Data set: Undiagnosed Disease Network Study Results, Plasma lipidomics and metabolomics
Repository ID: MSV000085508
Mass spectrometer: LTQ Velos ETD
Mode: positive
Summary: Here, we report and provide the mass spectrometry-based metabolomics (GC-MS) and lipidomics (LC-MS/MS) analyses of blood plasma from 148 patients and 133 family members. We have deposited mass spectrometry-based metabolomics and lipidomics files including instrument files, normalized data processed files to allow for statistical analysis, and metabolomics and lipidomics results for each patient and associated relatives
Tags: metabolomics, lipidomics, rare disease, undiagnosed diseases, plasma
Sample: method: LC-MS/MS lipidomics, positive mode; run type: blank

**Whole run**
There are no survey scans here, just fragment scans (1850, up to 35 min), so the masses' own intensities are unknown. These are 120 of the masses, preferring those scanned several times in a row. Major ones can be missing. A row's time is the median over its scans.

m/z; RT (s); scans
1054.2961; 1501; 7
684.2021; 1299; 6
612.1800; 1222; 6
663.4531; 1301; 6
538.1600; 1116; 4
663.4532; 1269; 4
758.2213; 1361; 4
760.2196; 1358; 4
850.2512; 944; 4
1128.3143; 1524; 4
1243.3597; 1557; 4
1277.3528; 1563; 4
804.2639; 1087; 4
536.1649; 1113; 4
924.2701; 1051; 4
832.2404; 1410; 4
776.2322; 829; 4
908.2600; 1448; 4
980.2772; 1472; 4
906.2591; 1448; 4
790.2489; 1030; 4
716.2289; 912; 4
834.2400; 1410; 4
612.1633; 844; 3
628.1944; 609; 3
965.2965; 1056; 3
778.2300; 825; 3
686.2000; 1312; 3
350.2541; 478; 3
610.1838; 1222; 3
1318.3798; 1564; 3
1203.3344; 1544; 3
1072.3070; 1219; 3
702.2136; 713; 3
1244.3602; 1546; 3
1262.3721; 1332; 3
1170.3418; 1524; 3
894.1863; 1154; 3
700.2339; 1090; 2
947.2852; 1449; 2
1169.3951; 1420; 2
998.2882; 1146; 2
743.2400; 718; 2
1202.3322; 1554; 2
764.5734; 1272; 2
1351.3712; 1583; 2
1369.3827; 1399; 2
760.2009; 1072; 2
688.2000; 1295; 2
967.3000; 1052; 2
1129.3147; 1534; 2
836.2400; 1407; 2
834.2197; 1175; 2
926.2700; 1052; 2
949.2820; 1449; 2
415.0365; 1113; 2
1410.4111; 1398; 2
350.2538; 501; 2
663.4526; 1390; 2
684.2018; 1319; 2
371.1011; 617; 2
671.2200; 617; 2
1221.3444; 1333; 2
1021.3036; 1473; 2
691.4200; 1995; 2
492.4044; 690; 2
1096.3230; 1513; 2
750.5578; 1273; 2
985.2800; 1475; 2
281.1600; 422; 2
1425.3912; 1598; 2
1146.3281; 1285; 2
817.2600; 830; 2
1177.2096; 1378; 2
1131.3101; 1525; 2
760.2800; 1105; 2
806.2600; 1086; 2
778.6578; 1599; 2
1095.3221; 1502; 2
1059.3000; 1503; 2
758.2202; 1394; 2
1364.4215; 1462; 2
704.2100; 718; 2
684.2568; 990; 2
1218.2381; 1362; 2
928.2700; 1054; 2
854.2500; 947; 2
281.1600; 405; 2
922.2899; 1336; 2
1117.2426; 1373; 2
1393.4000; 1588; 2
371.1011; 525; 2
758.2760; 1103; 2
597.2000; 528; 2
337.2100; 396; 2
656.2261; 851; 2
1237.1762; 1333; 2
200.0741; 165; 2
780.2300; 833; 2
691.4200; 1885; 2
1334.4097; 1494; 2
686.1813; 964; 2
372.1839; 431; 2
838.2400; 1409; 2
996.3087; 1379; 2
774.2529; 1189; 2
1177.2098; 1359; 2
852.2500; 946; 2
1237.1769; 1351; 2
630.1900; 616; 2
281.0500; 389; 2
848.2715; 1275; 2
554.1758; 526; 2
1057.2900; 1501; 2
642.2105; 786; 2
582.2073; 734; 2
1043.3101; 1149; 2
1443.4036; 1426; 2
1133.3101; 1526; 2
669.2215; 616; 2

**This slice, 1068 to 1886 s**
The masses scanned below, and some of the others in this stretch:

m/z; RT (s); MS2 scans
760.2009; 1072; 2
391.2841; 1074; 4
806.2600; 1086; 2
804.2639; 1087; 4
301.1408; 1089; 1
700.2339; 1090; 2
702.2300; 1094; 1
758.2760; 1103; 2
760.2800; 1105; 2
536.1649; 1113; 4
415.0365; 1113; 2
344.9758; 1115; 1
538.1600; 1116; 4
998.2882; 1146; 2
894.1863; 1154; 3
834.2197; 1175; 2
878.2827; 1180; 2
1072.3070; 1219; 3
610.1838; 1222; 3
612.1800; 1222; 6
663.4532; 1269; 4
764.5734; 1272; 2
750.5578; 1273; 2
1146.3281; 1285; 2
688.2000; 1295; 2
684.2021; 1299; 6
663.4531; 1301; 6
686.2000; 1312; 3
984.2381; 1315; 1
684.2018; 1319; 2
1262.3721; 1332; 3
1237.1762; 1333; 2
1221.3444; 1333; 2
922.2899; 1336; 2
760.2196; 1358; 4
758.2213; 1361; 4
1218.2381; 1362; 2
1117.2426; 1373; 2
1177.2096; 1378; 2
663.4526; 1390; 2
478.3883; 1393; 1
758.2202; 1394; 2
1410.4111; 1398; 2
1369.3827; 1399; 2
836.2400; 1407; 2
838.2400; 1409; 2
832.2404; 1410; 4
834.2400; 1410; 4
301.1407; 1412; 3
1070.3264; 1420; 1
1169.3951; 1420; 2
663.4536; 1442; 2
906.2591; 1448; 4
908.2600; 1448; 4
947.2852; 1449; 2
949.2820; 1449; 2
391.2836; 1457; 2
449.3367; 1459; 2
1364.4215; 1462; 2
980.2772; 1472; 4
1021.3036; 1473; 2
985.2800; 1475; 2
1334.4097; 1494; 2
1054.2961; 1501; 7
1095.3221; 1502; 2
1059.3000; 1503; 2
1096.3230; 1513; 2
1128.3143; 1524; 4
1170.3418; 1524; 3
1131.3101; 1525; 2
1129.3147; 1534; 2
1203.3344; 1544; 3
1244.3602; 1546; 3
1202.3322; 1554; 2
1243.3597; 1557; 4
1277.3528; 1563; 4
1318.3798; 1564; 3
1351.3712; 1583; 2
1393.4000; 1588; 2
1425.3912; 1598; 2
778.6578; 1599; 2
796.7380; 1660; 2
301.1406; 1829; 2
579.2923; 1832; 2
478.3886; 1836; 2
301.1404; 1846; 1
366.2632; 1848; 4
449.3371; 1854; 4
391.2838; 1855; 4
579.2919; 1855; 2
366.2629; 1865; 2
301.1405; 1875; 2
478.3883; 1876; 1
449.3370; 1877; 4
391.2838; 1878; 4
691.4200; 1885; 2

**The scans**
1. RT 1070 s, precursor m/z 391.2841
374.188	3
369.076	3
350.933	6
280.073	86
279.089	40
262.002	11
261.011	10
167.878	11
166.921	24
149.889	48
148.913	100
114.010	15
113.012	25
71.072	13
Tentative composition C24H39O4+. This scan alone may not settle the call. Much of the strong signal is not assigned to this ion.

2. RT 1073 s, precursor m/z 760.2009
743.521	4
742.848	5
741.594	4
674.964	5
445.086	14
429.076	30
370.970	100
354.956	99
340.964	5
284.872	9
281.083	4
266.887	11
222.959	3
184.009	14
Likely siloxane background ion. This scan alone may not settle the call. Confidence 0.93.

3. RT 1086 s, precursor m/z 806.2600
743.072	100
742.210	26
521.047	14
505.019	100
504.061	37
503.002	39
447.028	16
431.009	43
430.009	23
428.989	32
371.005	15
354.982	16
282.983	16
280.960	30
Likely siloxane background ion. This scan alone may not settle the call. Confidence 0.93.

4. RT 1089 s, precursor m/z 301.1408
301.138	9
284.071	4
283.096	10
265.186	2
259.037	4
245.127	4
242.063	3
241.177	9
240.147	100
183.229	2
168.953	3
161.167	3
C16H22NaO4+; most likely C16H22O4 as [M+Na]+. No structure assigned. This ion alone may not settle the call. Confidence 0.93.
Assigned peaks:
- 240.147 = C15H21NaO+•
- 301.138 = C16H22NaO4+ (precursor)

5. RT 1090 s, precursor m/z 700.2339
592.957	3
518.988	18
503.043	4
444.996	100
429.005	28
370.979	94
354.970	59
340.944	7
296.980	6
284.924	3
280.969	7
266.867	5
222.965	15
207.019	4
Likely siloxane background ion. This scan alone may not settle the call. Confidence 0.93.

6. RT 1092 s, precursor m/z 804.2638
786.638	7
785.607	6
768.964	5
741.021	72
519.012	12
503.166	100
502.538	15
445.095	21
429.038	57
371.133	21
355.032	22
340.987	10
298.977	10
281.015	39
Likely siloxane background ion. This scan alone may not settle the call. Confidence 0.93.

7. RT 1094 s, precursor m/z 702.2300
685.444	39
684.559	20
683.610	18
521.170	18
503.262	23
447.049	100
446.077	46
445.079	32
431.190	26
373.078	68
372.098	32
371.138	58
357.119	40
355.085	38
Likely siloxane background ion. This scan alone may not settle the call. Confidence 0.93.

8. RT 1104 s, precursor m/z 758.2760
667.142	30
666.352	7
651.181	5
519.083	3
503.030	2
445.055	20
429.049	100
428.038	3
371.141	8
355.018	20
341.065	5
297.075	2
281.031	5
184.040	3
Likely siloxane background ion. This scan alone may not settle the call. Confidence 0.93.

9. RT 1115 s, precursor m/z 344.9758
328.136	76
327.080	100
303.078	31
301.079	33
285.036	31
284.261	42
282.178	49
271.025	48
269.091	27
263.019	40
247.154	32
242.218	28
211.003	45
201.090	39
No formula scored well. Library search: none.

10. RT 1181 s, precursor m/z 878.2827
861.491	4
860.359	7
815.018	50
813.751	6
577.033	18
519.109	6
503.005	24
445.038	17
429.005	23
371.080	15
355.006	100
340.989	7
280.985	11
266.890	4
Likely siloxane background ion. This scan alone may not settle the call. Confidence 0.92.

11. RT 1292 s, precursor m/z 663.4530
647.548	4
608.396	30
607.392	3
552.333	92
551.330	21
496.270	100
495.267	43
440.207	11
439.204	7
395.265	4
C42H63O4P, [M+H]+: Tris(2,4-di-tert-butylphenyl)phosphate or an isomer (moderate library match). CC(C)(C)c1ccc(OP(=O)(Oc2ccc(C(C)(C)C)cc2C(C)(C)C)Oc2ccc(C(C)(C)C)cc2C(C)(C)C)c(C(C)(C)C)c1. (Organic phosphoric acids and derivatives).
Assigned peaks:
- 439.204 = C26H32O4P+
- 495.267 = C30H40O4P+
- 496.270 = C30H41O4P+•
- 551.330 = C34H48O4P+
- 552.333 = C34H49O4P+•
- 607.392 = C38H56O4P+ (C4H8 lost)
- 608.396 = C38H57O4P+•

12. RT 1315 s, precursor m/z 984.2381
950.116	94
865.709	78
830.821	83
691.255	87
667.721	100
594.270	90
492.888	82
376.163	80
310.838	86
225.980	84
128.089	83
Likely siloxane background ion. This scan alone may not settle the call. Confidence 0.92.

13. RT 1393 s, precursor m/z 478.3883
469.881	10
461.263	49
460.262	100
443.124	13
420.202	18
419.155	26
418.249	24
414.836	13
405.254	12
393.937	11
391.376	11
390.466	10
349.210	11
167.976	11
Tentative composition C29H52NO4+. Much of the strong signal is not assigned to this ion.

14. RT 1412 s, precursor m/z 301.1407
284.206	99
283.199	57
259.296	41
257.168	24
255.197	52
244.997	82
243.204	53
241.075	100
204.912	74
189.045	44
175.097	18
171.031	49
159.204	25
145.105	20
The ion is C16H22NaO4+. This ion alone may not settle the call. Much of the strong signal is not assigned to this ion.

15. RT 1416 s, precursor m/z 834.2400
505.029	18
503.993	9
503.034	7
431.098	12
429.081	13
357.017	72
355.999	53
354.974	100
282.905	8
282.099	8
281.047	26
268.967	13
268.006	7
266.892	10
Likely siloxane background ion. This scan alone may not settle the call. Confidence 0.93.

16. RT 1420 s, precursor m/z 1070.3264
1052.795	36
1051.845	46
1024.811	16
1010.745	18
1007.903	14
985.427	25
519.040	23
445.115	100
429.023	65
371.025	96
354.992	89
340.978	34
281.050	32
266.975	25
Likely siloxane background ion. This scan alone may not settle the call. Confidence 0.93.

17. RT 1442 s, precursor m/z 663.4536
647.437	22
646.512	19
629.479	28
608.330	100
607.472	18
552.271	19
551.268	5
The ion is C42H64O4P+. This scan alone may not settle the call. Much of the strong signal is not assigned to this ion.

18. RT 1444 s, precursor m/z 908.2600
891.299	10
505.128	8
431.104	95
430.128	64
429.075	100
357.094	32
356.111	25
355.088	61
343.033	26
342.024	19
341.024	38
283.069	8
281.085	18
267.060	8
Likely siloxane background ion. This scan alone may not settle the call. Confidence 0.93.

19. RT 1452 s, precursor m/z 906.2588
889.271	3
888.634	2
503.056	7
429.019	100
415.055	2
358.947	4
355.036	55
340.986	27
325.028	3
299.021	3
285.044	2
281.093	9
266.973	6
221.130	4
Likely siloxane background ion. This scan alone may not settle the call. Confidence 0.93.

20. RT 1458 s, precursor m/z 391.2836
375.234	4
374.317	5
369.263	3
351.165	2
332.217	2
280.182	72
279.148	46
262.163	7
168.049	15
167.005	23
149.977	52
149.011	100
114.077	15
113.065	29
Tentative composition C24H39O4+. This scan alone may not settle the call. Much of the strong signal is not assigned to this ion.

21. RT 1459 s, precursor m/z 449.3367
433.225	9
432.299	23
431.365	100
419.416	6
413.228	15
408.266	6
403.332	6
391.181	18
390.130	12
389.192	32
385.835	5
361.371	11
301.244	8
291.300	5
Tentative composition C26H45N2O4+. This scan alone may not settle the call. Much of the strong signal is not assigned to this ion.

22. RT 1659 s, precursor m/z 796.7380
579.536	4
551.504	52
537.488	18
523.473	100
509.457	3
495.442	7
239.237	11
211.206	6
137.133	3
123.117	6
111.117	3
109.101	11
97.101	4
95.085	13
Level 3: TG 46:0 | C49H94O6 | [M+NH4]+.
Assigned peaks:
- 95.085 = C7H11+
- 97.101 = C7H13+
- 109.101 = C8H13+
- 123.117 = C9H15+
- 211.206 = C14H27O+
- 239.237 = C16H31O+
- 495.442 = C31H59O4+
- 523.473 = C33H63O4+
- 537.488 = C34H65O4+
- 551.504 = C35H67O4+

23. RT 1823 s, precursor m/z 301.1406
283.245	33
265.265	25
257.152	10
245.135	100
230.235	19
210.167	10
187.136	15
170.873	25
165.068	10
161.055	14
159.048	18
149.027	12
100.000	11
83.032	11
Tentative composition C16H22NaO4+. This scan alone may not settle the call. Much of the strong signal is not assigned to this ion.

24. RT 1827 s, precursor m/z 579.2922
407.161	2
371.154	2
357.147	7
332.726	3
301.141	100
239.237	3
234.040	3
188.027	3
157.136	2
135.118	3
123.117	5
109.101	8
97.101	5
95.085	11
Tentative composition C32H44NaO8+. Confidence 0.59.
Assigned peaks:
- 95.085 = C7H11+
- 97.101 = C7H13+
- 109.101 = C8H13+
- 123.117 = C9H15+
- 357.147 = C22H22NaO3+

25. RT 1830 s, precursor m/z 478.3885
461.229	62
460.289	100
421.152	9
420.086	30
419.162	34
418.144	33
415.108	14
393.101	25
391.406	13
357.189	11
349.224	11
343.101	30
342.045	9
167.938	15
Tentative composition C29H52NO4+. Much of the strong signal is not assigned to this ion.

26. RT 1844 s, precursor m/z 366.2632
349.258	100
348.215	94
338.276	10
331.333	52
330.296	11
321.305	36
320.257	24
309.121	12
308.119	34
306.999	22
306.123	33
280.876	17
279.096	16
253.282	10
Tentative composition C21H36NO4+. Much of the strong signal is not assigned to this ion.

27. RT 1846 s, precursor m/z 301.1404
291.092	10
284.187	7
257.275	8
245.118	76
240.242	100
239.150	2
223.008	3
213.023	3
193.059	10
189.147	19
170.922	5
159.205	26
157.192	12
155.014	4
Tentative composition C16H22NaO4+.

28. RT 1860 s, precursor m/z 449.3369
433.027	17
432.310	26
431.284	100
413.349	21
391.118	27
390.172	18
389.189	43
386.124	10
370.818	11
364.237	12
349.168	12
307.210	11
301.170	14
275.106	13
Tentative composition C26H45N2O4+. Much of the strong signal is not assigned to this ion.

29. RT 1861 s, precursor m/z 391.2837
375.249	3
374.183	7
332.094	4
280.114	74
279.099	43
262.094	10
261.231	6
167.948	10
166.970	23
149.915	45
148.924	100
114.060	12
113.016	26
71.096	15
The ion is C24H39O4+. This scan alone may not settle the call. Much of the strong signal is not assigned to this ion.

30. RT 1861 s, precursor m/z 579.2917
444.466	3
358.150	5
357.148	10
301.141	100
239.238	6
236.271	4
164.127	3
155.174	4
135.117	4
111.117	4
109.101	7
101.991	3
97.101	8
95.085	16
Tentative composition C32H44NaO8+. Confidence 0.59.
Assigned peaks:
- 95.085 = C7H11+
- 97.101 = C7H13+
- 109.101 = C8H13+
- 239.238 = C16H31O+
- 357.148 = C22H22NaO3+

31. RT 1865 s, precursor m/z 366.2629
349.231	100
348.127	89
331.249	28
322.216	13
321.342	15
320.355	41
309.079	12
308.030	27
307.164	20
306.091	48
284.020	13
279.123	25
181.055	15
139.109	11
Tentative composition C21H36NO4+. This scan alone may not settle the call. Much of the strong signal is not assigned to this ion.

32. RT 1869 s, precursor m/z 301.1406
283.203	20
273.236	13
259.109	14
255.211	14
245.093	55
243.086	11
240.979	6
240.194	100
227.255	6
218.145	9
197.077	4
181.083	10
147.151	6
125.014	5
Tentative composition C16H22NaO4+. This scan alone may not settle the call. Much of the strong signal is not assigned to this ion.

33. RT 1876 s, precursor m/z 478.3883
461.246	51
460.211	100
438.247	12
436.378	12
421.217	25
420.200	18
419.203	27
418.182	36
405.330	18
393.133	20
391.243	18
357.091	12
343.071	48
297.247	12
Tentative composition C29H52NO4+. This scan alone may not settle the call. Much of the strong signal is not assigned to this ion.

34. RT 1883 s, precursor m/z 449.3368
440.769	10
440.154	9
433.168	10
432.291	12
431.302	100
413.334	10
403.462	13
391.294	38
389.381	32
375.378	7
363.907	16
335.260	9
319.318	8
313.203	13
Tentative composition C26H45N2O4+. Confidence 0.57.
Assigned peaks:
- 391.294 = C23H39N2O3+ (C3H6O lost)
- 431.302 = C26H41NO4+•

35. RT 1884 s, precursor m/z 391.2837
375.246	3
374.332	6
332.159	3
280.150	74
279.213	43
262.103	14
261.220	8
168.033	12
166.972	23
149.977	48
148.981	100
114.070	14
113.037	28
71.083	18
Tentative composition C24H39O4+. Much of the strong signal is not assigned to this ion.

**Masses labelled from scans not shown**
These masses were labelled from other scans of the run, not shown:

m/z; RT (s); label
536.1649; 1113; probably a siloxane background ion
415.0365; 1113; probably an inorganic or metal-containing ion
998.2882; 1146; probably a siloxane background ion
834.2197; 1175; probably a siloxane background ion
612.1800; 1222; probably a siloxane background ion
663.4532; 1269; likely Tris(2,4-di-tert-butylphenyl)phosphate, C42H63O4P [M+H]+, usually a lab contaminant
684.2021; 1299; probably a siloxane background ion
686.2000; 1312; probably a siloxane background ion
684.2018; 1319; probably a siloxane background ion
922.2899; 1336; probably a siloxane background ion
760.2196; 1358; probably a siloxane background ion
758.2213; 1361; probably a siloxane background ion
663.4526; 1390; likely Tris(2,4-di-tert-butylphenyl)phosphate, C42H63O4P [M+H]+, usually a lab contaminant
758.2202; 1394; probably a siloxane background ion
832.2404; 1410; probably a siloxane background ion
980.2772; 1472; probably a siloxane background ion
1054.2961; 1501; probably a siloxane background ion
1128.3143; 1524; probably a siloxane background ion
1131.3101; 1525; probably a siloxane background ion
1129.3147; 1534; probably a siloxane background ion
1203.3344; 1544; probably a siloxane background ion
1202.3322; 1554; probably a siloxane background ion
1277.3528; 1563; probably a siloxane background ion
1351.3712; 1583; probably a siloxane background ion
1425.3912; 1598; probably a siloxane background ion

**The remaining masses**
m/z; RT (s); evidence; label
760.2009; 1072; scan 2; probably a siloxane background ion
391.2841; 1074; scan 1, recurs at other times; tentatively C24H39O4+ (the spectrum may be mixed) (perhaps background, or a peak's tail)
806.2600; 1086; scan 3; probably a siloxane background ion
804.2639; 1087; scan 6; probably a siloxane background ion
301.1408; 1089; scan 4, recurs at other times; probably C16H22O4 [M+Na]+ (perhaps background, or a peak's tail)
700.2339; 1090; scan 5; probably a siloxane background ion
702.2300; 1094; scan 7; probably a siloxane background ion
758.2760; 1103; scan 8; probably a siloxane background ion
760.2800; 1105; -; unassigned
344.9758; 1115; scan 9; unassigned
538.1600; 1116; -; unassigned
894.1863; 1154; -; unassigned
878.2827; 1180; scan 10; probably a siloxane background ion
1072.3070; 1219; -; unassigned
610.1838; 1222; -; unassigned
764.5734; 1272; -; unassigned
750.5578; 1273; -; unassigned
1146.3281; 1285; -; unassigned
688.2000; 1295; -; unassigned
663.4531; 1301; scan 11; tentatively Tris(2,4-di-tert-butylphenyl)phosphate or an isomer, C42H63O4P [M+H]+, usually a lab contaminant
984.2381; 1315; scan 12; probably a siloxane background ion
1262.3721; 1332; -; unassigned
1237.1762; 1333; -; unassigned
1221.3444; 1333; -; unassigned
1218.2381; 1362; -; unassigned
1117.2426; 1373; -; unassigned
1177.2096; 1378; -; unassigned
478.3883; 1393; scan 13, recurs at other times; tentatively C29H52NO4+ (the spectrum may be mixed) (perhaps background, or a peak's tail)
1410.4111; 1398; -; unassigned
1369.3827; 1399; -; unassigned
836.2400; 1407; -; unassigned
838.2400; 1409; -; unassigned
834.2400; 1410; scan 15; probably a siloxane background ion
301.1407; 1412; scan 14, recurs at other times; probably C16H22NaO4+ (the spectrum may be mixed) (perhaps background, or a peak's tail)
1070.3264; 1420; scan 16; probably a siloxane background ion
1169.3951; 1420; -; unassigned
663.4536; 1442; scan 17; probably C42H64O4P+ (the spectrum may be mixed)
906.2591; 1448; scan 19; probably a siloxane background ion
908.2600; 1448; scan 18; probably a siloxane background ion
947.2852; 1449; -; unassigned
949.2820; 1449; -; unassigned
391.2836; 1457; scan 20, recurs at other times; tentatively C24H39O4+ (the spectrum may be mixed) (perhaps background, or a peak's tail)
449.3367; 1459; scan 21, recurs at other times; tentatively C26H45N2O4+ (the spectrum may be mixed) (perhaps background, or a peak's tail)
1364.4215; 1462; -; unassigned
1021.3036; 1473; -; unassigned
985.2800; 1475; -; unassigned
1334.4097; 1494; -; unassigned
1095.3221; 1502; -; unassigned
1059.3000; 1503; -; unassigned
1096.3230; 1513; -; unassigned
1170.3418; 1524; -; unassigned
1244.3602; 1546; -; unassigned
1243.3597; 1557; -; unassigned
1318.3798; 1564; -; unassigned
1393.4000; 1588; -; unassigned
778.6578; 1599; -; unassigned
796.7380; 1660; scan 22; TG 46:0, C49H94O6 [M+NH4]+
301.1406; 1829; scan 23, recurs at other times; tentatively C16H22NaO4+ (the spectrum may be mixed) (perhaps background, or a peak's tail)
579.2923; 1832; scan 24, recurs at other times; tentatively C32H44NaO8+ (perhaps background, or a peak's tail)
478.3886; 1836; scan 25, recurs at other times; tentatively C29H52NO4+ (the spectrum may be mixed) (perhaps background, or a peak's tail)
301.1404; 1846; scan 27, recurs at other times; tentatively C16H22NaO4+ (perhaps background, or a peak's tail)
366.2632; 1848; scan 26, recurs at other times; tentatively C21H36NO4+ (the spectrum may be mixed) (perhaps background, or a peak's tail)
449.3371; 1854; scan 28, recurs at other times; tentatively C26H45N2O4+ (the spectrum may be mixed) (perhaps background, or a peak's tail)
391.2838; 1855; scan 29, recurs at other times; probably C24H39O4+ (the spectrum may be mixed) (perhaps background, or a peak's tail)
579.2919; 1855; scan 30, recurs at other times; tentatively C32H44NaO8+ (perhaps background, or a peak's tail)
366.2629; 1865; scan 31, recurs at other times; tentatively C21H36NO4+ (the spectrum may be mixed) (perhaps background, or a peak's tail)
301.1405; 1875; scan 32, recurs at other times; tentatively C16H22NaO4+ (the spectrum may be mixed) (perhaps background, or a peak's tail)
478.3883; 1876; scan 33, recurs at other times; tentatively C29H52NO4+ (the spectrum may be mixed) (perhaps background, or a peak's tail)
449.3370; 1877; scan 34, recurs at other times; tentatively C26H45N2O4+ (perhaps background, or a peak's tail)
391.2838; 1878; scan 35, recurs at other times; tentatively C24H39O4+ (the spectrum may be mixed) (perhaps background, or a peak's tail)
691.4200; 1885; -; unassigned